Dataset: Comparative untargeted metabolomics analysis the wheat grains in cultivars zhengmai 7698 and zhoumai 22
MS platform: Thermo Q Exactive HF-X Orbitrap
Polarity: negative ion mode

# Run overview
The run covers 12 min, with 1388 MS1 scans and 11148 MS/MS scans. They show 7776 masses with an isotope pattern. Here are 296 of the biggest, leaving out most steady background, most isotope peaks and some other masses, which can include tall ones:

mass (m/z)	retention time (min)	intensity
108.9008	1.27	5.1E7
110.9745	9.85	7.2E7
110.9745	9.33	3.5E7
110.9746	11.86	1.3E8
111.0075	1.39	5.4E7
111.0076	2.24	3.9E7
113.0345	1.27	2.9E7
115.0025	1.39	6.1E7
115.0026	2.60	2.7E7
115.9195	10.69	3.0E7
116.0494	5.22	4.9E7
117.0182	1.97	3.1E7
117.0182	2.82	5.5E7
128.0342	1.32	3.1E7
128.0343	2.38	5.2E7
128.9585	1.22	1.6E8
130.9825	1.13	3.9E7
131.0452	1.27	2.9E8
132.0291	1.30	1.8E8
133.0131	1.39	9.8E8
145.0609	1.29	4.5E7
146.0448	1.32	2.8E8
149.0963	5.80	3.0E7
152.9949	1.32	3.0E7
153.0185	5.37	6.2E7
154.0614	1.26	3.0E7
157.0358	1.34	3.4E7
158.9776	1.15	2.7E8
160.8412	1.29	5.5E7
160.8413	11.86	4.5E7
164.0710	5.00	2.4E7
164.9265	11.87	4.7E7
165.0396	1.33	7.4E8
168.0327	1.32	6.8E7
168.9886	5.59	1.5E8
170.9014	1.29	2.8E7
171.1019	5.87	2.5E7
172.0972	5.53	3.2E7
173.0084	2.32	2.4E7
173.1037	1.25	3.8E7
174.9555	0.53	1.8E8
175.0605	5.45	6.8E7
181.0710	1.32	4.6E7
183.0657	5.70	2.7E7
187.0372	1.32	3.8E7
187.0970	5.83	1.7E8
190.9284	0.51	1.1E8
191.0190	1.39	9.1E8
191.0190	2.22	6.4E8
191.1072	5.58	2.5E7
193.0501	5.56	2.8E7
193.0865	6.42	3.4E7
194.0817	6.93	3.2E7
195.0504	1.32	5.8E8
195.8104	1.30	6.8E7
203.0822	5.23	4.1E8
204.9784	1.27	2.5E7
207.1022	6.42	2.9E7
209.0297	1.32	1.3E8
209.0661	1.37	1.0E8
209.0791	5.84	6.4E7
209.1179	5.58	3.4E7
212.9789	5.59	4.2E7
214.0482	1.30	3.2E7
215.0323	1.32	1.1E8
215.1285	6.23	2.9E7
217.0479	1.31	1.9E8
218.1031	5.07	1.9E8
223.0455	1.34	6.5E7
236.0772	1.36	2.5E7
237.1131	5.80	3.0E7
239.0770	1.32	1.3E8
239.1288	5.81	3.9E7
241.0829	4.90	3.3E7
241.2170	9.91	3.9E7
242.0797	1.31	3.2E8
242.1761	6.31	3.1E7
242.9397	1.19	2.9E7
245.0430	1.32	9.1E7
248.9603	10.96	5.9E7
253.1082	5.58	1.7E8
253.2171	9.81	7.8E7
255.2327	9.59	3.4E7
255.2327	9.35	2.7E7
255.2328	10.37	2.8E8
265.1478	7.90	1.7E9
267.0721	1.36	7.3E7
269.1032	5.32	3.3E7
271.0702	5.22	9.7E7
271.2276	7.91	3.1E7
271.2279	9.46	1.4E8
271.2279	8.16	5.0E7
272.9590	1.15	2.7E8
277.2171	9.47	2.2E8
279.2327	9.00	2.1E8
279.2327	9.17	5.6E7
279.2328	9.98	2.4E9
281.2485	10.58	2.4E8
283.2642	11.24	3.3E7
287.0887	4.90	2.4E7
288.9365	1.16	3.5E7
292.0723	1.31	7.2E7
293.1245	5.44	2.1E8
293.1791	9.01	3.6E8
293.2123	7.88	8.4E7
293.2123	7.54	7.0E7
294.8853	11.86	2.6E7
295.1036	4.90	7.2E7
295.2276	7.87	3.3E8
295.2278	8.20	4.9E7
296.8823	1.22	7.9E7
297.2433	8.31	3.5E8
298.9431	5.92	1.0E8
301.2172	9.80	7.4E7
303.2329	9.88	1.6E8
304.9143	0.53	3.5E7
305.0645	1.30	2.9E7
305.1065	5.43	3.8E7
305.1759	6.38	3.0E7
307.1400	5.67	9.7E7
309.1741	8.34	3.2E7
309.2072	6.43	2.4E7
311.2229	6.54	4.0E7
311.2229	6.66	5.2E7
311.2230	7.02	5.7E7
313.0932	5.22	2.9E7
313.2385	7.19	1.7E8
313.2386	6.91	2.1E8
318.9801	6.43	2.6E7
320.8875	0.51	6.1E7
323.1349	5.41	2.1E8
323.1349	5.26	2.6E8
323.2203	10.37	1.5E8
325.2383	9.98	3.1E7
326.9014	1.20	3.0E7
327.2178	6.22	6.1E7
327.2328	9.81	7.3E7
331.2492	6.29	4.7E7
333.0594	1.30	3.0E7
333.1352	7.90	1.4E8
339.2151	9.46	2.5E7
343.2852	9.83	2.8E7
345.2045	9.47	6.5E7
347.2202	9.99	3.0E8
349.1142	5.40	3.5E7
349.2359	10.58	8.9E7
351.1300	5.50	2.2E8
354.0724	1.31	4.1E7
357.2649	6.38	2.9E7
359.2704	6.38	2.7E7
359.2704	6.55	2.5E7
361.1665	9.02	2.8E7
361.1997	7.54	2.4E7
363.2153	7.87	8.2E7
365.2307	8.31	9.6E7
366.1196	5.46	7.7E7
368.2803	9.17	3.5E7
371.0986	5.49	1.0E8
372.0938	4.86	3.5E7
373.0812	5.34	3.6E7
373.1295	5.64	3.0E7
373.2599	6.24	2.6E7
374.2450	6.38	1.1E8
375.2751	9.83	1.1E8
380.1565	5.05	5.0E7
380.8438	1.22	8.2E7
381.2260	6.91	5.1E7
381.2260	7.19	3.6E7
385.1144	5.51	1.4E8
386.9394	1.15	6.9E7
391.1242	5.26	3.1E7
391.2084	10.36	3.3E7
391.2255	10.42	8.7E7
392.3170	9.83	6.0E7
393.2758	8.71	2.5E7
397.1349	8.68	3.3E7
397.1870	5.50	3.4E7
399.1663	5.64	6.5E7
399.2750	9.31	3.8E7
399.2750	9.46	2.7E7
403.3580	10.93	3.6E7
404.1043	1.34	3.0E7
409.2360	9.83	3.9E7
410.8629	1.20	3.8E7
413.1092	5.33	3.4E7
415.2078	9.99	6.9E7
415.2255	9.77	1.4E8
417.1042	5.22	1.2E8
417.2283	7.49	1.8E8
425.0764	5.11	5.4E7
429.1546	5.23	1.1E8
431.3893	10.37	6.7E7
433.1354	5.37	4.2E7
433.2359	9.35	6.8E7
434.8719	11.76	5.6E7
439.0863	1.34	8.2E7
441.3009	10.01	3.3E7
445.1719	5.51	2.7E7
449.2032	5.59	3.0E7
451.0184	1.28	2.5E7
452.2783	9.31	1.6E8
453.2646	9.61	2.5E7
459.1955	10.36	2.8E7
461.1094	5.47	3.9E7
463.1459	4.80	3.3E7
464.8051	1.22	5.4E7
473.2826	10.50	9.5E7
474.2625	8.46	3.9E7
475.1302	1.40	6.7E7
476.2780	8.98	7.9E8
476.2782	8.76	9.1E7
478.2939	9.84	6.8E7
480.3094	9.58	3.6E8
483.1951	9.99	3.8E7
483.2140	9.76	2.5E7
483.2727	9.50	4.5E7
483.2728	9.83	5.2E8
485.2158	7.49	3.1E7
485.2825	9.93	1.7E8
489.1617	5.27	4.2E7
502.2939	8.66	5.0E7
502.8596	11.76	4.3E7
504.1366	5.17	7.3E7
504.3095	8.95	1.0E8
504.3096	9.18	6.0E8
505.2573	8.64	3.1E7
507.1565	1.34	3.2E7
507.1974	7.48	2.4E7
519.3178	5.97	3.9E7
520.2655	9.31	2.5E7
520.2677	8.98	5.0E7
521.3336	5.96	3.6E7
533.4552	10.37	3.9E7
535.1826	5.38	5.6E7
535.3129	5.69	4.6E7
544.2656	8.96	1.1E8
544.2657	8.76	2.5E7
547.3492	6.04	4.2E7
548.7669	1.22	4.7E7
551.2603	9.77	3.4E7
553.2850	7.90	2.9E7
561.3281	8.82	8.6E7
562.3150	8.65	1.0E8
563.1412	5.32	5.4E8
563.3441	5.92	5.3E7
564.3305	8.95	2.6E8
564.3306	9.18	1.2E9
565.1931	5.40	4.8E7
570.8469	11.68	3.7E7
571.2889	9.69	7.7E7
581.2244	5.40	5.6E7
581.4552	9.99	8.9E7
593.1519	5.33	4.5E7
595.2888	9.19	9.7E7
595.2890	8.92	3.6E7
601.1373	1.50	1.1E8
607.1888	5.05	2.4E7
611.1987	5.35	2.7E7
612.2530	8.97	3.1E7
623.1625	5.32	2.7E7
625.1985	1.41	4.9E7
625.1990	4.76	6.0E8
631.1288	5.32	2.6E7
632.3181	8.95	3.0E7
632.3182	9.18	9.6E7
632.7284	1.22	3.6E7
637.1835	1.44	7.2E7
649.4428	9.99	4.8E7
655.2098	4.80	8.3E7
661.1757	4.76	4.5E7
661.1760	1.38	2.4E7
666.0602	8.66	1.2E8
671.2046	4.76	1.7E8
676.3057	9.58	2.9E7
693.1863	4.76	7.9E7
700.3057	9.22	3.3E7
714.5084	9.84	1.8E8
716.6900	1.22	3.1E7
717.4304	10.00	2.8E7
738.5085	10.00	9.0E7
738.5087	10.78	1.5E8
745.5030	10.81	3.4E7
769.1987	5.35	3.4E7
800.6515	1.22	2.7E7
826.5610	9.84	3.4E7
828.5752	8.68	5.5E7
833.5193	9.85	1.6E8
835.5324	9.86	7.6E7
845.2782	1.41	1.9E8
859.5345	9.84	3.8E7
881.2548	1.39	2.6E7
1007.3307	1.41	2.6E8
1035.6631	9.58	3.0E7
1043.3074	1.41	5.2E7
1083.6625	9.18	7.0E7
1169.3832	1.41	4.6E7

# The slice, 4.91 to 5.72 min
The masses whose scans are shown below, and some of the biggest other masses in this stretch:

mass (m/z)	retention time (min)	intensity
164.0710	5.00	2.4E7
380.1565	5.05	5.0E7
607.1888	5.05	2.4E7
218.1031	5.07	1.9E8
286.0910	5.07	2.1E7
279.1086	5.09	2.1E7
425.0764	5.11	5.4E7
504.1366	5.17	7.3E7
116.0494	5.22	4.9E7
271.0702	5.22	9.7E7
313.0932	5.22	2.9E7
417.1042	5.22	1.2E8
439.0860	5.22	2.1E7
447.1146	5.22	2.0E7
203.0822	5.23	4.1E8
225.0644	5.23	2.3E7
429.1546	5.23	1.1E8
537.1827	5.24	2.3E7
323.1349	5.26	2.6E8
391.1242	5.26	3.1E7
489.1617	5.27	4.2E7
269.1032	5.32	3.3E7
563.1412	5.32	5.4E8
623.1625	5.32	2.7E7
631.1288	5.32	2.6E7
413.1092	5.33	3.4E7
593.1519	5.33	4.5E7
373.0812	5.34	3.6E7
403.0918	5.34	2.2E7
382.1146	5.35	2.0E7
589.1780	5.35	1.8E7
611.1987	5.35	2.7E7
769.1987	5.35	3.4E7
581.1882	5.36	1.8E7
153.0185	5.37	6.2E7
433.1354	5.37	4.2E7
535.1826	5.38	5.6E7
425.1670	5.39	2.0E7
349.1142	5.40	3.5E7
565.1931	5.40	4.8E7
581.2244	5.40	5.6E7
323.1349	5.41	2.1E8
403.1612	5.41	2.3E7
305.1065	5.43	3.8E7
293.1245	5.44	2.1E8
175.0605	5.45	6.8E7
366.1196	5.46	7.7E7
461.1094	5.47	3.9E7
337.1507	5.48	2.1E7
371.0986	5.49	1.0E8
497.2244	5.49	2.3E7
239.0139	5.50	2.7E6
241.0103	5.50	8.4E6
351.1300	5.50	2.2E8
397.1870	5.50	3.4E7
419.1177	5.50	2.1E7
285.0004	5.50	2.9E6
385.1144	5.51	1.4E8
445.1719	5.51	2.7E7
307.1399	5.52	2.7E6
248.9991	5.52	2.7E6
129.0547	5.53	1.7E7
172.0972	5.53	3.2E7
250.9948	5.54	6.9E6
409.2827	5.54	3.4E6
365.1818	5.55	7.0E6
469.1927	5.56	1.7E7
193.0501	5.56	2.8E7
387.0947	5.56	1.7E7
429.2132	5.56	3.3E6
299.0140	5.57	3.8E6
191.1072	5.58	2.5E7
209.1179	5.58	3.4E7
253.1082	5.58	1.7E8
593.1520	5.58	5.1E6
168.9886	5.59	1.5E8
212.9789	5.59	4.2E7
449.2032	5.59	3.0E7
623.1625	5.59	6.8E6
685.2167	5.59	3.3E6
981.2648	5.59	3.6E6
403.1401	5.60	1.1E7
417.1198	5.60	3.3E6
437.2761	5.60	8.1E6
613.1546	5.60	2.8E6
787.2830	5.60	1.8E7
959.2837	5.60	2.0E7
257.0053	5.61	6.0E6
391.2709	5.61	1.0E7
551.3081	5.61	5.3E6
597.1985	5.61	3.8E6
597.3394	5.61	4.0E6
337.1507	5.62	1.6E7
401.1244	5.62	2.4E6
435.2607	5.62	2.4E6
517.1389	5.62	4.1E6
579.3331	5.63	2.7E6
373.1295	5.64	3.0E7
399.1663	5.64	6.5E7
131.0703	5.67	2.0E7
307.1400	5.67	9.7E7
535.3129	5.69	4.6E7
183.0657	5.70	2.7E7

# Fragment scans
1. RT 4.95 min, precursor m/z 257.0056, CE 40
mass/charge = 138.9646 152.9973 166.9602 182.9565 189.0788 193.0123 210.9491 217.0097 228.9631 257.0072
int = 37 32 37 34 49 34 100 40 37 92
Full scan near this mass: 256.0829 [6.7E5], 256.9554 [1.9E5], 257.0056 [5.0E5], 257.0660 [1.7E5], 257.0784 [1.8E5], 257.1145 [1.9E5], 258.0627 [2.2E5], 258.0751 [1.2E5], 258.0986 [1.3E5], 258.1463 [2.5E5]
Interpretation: Unknown. The spectrum may be mixed.

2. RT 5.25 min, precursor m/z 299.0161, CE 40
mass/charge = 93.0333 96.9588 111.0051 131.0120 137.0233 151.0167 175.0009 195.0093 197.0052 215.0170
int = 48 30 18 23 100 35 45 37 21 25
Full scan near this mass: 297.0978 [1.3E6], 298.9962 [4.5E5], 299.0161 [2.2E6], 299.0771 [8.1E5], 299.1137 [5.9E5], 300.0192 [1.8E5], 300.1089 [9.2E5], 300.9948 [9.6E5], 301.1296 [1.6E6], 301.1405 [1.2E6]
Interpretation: Unknown.

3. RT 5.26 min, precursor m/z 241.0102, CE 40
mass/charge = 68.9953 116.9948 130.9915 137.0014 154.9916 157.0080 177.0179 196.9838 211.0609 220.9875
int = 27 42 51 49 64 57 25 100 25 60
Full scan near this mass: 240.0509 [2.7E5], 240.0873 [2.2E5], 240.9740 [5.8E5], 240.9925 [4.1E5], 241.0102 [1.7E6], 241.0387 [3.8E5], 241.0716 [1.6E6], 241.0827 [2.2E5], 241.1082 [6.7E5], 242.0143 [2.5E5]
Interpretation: Not annotated. The spectrum may be mixed.

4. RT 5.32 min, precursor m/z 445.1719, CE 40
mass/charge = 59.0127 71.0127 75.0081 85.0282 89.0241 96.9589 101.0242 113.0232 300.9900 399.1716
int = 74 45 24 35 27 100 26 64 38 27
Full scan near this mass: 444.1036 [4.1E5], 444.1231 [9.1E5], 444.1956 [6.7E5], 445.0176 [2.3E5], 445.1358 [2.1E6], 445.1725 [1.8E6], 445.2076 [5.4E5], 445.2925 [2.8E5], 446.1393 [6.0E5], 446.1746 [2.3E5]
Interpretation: The ion is C20H29O11-. The spectrum may be mixed.
Annotated peaks: 59.0127 C2H3O2- | 71.0127 C3H3O2- | 75.0081 C2H3O3- | 85.0282 C4H5O2- | 89.0241 C3H5O3- | 101.0242 C4H5O3- | 113.0232 C5H5O3-

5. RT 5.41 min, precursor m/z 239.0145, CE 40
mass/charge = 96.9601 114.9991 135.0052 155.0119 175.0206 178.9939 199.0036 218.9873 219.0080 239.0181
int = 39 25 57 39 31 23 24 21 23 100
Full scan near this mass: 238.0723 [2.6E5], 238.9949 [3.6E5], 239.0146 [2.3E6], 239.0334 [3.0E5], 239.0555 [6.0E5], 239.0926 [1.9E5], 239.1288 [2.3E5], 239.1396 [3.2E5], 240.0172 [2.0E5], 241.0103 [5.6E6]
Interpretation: Mass differences fit HF to 219.0080.

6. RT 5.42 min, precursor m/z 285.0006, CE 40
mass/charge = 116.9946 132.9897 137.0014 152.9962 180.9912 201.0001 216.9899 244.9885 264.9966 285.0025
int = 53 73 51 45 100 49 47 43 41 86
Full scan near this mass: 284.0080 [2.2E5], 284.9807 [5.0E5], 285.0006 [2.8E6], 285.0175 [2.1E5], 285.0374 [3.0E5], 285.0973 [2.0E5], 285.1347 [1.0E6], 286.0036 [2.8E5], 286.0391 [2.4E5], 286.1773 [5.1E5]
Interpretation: No annotation.

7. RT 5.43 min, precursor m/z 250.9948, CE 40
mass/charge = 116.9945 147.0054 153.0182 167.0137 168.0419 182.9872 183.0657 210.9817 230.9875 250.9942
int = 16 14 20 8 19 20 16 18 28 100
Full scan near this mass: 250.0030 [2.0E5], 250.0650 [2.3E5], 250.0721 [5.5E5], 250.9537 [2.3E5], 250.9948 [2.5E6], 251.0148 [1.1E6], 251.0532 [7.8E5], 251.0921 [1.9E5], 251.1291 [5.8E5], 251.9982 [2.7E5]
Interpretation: Tentative composition C7H2F7O2-. The spectrum may be mixed.

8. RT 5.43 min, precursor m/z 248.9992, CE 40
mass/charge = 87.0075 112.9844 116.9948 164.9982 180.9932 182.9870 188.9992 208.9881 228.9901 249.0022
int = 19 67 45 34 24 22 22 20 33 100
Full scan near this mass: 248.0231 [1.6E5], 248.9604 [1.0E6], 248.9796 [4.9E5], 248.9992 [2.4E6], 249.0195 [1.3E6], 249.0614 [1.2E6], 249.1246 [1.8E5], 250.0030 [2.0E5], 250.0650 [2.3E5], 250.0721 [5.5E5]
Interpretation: Unknown. The spectrum may be mixed.

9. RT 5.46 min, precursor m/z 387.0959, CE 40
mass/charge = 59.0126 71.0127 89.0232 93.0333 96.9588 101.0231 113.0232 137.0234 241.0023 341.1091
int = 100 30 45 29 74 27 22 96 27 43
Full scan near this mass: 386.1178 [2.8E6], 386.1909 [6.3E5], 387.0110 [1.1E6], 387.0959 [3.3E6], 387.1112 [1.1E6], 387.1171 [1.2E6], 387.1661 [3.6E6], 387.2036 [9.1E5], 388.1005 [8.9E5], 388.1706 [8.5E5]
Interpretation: No confident match or formula. The spectrum may be mixed.

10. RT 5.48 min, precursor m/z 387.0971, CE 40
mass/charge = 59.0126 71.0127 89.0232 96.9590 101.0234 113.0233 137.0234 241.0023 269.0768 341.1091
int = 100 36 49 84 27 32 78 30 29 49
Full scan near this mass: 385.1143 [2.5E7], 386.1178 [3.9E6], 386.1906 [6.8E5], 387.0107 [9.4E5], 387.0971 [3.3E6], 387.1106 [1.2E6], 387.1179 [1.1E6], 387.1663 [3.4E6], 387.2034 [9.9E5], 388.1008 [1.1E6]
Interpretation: Unassigned. The spectrum may be mixed.

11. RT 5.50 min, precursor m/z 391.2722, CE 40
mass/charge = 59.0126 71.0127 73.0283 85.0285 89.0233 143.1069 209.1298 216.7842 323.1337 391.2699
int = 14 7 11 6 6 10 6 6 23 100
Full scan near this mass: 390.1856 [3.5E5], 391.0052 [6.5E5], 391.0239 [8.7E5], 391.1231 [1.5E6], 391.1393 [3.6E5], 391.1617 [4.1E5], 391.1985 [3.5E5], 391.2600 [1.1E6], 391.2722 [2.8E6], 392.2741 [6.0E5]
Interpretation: Unknown. The spectrum may be mixed.

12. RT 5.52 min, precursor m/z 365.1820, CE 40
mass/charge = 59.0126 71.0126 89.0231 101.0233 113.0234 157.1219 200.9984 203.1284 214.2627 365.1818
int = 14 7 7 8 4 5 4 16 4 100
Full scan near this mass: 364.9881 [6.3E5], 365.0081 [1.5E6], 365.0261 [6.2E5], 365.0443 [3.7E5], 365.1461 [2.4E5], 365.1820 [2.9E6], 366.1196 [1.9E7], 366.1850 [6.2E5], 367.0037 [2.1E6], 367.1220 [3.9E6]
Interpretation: Mass differences fit C6H10O5 to 203.1284. The spectrum may be mixed.

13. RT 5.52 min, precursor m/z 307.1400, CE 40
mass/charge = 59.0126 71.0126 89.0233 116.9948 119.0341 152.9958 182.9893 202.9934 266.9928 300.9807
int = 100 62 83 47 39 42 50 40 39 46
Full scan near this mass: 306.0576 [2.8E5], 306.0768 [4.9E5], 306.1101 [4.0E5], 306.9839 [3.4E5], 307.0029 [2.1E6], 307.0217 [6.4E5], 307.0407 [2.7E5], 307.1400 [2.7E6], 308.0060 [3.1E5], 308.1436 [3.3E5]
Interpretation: The ion is C13H23O8-. Some main peaks are unassigned, so the spectrum may be mixed. The spectrum may be mixed.

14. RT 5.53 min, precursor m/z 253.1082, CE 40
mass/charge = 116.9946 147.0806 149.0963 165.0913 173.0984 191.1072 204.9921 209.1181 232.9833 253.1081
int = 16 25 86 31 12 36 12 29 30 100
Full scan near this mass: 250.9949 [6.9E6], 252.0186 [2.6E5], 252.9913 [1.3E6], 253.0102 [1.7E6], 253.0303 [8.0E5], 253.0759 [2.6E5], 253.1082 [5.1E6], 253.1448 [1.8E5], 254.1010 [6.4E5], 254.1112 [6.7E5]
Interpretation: Mass differences fit CO2 to 209.1181.

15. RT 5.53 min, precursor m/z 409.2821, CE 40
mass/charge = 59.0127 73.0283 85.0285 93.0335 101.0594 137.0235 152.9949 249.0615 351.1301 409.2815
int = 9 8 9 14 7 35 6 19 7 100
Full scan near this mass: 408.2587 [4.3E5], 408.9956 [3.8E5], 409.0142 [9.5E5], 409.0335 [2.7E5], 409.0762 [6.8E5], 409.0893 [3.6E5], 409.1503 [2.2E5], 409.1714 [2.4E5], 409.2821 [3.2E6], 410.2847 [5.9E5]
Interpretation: No annotation. The spectrum may be mixed.

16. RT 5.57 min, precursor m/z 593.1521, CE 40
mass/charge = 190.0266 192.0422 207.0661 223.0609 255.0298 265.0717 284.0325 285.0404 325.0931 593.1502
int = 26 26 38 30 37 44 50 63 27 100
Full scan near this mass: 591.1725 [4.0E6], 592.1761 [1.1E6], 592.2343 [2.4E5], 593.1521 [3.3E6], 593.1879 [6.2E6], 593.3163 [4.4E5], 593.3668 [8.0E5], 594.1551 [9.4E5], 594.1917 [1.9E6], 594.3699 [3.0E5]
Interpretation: The ion is C27H29O15-. The spectrum may be mixed.

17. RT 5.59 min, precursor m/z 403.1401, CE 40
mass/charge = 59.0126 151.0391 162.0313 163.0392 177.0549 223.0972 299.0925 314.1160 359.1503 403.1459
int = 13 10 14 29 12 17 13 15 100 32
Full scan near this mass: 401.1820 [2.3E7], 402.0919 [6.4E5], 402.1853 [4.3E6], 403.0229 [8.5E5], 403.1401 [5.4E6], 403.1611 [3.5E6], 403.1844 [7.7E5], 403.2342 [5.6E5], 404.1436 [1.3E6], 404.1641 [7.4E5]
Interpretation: Ion C21H23O8-, likely [M-H]- of C21H24O8; structure open. The spectrum may be mixed.

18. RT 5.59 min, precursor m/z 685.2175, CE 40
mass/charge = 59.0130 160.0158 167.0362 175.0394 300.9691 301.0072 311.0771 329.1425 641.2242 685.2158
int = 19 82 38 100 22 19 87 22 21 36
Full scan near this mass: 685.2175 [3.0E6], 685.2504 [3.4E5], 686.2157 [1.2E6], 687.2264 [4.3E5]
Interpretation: Mass differences fit CO2 to 641.2242.

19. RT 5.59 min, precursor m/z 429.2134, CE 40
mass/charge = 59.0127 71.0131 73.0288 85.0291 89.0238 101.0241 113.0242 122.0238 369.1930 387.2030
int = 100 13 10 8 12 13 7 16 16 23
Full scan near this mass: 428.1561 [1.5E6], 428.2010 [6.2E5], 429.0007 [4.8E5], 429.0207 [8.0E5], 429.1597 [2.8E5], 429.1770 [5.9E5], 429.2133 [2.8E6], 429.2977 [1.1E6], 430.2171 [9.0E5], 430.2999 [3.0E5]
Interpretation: Tentative composition C21H33O9-. The spectrum may be mixed.
Annotated peaks: 59.0127 C2H3O2- | 71.0131 C3H3O2- | 73.0288 C3H5O2- | 85.0291 C4H5O2- | 89.0238 C3H5O3- | 101.0241 C4H5O3- | 113.0242 C5H5O3-

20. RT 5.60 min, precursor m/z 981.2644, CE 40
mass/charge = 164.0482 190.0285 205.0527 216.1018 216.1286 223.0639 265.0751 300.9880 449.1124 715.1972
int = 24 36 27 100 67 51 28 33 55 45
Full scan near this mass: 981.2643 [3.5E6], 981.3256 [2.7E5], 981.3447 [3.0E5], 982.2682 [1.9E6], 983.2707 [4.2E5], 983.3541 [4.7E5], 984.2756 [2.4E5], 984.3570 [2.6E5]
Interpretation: The ion is C45H50NaO23-. This ion alone may not settle the call.

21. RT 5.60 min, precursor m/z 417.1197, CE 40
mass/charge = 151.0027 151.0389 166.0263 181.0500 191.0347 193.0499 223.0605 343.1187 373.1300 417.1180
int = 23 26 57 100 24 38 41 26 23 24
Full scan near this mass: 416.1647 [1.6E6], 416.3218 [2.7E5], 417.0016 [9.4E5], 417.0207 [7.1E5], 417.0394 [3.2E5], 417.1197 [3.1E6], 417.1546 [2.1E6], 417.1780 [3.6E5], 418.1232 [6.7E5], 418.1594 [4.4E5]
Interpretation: Tentative composition C21H21O9-. The spectrum may be mixed.
Annotated peaks: 151.0389 C8H7O3- | 166.0263 C8H6O4-• | 181.0500 C9H9O4- | 191.0347 C10H7O4- | 193.0499 C10H9O4- | 223.0605 C11H11O5- | 417.1180 C21H21O9- (precursor)

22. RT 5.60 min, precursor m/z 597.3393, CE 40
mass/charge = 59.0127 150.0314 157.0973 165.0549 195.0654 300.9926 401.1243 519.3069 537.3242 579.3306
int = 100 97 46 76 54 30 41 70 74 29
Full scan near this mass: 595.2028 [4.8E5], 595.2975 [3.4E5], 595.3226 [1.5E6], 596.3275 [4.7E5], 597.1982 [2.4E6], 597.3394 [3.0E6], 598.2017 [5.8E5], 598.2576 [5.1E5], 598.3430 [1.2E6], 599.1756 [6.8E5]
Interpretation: Unknown.

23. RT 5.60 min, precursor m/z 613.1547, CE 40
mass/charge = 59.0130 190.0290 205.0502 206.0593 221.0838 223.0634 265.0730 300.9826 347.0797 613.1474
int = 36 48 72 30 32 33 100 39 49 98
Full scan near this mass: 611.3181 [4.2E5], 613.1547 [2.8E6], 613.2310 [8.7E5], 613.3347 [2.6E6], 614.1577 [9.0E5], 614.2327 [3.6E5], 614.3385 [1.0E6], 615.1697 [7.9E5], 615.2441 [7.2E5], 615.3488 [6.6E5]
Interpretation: The ion is C28H30NaO14-. This ion alone may not settle the call. The spectrum may be mixed.

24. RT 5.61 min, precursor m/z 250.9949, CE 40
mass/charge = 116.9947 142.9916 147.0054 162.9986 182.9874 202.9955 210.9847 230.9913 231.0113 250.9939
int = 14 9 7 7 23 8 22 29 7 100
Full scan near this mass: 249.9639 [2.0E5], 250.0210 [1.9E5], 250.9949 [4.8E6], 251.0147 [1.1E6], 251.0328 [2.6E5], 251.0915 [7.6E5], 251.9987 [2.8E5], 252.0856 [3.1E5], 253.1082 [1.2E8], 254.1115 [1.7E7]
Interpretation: Tentative composition C7H2F7O2-. A better scan would help confirm this.

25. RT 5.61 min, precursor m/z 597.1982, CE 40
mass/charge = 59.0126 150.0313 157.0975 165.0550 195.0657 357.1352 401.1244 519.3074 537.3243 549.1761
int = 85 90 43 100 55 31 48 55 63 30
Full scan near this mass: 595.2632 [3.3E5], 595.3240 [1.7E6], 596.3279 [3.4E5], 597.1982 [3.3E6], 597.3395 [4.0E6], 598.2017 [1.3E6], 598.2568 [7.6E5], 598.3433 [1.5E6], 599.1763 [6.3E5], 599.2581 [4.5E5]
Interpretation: No confident match or formula. The spectrum may be mixed.

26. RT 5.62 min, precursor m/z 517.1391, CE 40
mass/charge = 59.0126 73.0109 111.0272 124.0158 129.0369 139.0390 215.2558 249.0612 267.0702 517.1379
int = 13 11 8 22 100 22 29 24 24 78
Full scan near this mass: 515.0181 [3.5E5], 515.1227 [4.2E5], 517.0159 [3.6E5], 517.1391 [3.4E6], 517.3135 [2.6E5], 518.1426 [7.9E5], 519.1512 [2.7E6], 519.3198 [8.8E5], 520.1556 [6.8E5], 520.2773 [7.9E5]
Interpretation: No annotation.

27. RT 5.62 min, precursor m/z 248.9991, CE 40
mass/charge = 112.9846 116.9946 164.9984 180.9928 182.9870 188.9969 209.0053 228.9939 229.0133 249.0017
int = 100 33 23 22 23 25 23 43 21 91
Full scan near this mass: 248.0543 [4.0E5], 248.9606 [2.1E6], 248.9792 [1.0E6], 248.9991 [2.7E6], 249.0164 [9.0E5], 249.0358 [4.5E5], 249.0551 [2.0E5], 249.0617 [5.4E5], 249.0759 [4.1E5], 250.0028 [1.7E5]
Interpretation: No confident match or formula. The spectrum may be mixed.

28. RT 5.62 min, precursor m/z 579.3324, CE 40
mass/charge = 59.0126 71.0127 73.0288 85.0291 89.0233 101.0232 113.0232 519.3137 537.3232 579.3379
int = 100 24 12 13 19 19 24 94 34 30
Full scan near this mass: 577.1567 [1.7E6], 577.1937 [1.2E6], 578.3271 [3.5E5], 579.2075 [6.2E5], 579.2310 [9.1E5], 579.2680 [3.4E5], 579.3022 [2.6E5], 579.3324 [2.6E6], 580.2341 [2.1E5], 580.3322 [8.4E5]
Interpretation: Unknown.

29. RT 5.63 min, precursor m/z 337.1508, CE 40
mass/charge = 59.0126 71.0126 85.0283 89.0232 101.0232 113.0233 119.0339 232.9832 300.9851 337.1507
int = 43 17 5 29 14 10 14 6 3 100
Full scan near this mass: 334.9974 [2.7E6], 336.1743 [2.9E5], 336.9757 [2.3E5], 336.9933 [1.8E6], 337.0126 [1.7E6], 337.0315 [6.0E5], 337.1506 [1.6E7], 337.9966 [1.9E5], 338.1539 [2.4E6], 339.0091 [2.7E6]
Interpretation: No annotation.

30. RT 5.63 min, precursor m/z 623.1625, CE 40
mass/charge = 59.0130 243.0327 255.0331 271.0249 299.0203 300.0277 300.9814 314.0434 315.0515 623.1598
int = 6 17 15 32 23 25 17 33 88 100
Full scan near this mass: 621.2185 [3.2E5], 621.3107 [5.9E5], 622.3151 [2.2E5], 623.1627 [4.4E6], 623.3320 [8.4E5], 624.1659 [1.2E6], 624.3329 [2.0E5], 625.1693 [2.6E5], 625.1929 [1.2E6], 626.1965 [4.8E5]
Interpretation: Tentative composition C28H31O16-. This ion alone may not settle the call.

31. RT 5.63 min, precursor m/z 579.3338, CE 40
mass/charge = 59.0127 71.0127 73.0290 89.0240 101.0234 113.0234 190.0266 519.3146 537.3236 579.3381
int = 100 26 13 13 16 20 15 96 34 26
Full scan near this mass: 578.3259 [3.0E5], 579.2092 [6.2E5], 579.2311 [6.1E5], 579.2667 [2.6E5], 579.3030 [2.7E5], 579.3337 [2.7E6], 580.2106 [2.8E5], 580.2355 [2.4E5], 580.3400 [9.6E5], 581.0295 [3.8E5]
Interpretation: No annotation.

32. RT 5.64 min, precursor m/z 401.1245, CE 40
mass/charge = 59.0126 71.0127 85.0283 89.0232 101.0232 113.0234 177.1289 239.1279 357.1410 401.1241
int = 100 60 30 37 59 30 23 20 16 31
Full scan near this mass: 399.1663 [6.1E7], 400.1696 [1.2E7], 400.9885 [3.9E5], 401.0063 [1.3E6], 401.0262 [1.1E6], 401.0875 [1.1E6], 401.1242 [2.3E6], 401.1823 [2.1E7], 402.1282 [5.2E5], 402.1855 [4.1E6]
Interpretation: Tentative composition C21H21O8-. The spectrum may be mixed.
Annotated peaks: 59.0126 C2H3O2- | 71.0127 C3H3O2- | 85.0283 C4H5O2- | 89.0232 C3H5O3- | 101.0232 C4H5O3- | 113.0234 C5H5O3- | 401.1241 C21H21O8- (precursor)

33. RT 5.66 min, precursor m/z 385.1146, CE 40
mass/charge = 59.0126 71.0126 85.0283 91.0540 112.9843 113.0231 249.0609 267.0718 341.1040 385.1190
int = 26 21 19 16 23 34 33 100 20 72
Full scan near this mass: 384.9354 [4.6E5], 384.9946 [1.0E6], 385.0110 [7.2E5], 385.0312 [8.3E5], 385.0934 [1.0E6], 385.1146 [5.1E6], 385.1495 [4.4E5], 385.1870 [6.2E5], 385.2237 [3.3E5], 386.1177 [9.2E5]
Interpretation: No annotation. The spectrum may be mixed.

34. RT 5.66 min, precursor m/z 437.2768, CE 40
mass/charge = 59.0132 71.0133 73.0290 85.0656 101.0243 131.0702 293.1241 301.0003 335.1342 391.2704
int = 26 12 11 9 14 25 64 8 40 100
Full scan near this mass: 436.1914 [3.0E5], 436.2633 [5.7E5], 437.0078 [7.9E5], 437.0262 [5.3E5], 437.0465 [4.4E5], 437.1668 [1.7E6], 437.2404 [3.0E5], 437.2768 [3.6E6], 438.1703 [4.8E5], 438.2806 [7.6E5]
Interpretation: No confident match or formula. The spectrum may be mixed.

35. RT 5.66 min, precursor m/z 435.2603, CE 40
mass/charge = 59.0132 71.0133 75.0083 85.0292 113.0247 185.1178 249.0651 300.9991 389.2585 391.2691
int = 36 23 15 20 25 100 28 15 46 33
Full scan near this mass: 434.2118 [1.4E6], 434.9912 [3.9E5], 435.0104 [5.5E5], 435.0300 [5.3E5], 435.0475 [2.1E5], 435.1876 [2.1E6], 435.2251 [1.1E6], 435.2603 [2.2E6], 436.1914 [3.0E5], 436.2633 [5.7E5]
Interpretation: Tentative composition C21H39O9-. The spectrum may be mixed.
Annotated peaks: 59.0132 C2H3O2- | 71.0133 C3H3O2- | 75.0083 C2H3O3- | 85.0292 C4H5O2- | 185.1178 C10H17O3-

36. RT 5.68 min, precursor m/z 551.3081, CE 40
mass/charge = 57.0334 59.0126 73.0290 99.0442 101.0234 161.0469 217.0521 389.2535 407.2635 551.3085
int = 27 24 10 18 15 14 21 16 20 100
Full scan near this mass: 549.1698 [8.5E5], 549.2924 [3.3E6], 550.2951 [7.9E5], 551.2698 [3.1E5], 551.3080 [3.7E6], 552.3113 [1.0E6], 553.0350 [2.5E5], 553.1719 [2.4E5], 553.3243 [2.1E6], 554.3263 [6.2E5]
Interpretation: Mass differences fit C6H10O5 to 389.2535.

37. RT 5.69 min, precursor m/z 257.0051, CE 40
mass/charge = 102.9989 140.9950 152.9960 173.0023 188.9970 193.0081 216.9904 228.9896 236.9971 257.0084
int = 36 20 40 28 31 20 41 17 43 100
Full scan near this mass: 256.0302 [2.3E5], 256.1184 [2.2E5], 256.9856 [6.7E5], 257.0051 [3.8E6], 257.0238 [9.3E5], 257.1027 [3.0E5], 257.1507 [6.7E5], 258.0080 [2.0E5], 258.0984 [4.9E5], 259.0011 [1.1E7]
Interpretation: Mass differences fit HF to 236.9971.

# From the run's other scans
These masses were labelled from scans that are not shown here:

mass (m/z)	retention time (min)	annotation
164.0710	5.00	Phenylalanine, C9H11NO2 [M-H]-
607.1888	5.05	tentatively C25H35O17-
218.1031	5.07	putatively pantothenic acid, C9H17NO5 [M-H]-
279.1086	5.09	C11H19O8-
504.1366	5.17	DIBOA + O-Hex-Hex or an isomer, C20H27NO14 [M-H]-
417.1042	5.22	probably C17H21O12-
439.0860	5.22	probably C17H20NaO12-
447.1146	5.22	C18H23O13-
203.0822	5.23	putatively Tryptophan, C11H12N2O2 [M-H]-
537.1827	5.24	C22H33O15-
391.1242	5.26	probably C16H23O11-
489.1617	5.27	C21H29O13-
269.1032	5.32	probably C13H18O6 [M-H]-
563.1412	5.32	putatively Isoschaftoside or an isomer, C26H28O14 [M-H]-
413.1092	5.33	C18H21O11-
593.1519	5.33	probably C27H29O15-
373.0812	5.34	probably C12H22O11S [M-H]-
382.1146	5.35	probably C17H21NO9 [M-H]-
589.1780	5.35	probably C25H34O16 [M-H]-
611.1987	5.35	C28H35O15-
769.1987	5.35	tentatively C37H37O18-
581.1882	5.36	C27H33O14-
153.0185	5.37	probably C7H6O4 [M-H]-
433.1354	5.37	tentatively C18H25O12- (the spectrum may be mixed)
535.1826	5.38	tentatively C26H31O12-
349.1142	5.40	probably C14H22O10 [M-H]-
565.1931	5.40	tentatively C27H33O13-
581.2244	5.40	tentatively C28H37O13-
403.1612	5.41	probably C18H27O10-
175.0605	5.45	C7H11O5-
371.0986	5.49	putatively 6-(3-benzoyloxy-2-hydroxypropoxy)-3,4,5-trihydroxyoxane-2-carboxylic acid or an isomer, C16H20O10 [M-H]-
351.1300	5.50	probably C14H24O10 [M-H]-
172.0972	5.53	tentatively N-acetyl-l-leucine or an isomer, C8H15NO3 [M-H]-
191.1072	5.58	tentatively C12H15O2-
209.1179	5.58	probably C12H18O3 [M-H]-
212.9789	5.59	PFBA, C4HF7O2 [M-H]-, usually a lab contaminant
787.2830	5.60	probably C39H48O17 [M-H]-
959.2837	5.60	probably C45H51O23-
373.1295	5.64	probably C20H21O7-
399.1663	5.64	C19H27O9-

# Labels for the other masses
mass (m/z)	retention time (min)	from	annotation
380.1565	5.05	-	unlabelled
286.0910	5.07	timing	probably [M-H+HCOONa]- of the molecule that gives 218.1031 (putatively pantothenic acid)
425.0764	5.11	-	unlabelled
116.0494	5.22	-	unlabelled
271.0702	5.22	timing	probably [M-H+HCOONa]- of the molecule that gives 203.0822 (putatively Tryptophan)
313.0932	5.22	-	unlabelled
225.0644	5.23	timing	probably [M+Na-2H]- of the molecule that gives 203.0822 (putatively Tryptophan)
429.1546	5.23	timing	probably [2M+Na-2H]- of the molecule that gives 203.0822 (putatively Tryptophan)
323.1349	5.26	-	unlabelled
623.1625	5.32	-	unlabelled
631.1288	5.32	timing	probably [M-H+HCOONa]- of the molecule that gives 563.1412 (putatively Isoschaftoside or an isomer)
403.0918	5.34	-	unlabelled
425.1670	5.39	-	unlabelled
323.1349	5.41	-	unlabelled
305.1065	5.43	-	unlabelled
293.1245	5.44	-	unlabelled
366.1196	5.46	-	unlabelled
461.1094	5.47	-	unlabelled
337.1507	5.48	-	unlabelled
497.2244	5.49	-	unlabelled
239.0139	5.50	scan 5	unlabelled
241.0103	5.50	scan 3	unlabelled
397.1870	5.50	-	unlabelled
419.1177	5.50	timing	probably [M-H+HCOONa]- of the molecule that gives 351.1300 (C14H24O10)
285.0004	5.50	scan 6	unlabelled
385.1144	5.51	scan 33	unlabelled
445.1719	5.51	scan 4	C20H29O11- (the spectrum may be mixed)
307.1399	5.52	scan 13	probably C13H23O8- (the spectrum may be mixed)
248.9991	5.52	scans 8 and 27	unlabelled
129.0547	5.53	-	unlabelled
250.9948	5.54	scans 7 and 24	tentatively C7H2F7O2- (the spectrum may be mixed)
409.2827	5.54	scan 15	unlabelled
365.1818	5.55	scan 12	unlabelled
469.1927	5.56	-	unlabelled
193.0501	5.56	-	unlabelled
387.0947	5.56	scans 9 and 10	unlabelled
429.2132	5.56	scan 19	tentatively C21H33O9- (the spectrum may be mixed)
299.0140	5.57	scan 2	unlabelled
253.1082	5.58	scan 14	unlabelled
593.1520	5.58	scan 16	probably C27H29O15- (the spectrum may be mixed)
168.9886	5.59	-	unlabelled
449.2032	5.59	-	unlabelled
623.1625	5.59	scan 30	tentatively C28H31O16-
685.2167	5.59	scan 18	unlabelled
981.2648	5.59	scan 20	probably C45H50NaO23-
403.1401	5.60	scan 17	probably C21H24O8 [M-H]- (the spectrum may be mixed)
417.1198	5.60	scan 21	tentatively C21H21O9- (the spectrum may be mixed)
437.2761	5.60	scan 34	unlabelled
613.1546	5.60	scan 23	probably C28H30NaO14- (the spectrum may be mixed)
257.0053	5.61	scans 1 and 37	unlabelled
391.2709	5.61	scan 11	unlabelled
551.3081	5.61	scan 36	unlabelled
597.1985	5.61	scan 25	unlabelled
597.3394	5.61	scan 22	unlabelled
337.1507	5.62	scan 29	unlabelled
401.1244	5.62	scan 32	tentatively C21H21O8- (the spectrum may be mixed)
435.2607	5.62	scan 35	tentatively C21H39O9- (the spectrum may be mixed)
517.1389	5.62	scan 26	unlabelled
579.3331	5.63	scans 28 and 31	unlabelled
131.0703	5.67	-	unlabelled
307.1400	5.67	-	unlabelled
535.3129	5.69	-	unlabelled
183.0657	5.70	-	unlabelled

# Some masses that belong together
- At 5.07 min, 2 masses probably come from one molecule, putatively pantothenic acid (C9H17NO5): 218.1031 [M-H]- and 286.0910 [M-H+HCOONa]-.
- At 5.23 min, 4 masses probably come from one molecule, putatively Tryptophan (C11H12N2O2): 203.0822 [M-H]-, 225.0644 [M+Na-2H]-, 271.0702 [M-H+HCOONa]- and 429.1546 [2M+Na-2H]-.
- At 5.32 min, 2 masses probably come from one molecule, putatively Isoschaftoside or an isomer (C26H28O14): 563.1412 [M-H]- and 631.1288 [M-H+HCOONa]-.
- At 5.50 min, 2 masses probably come from one molecule, C14H24O10: 351.1300 [M-H]- and 419.1177 [M-H+HCOONa]-.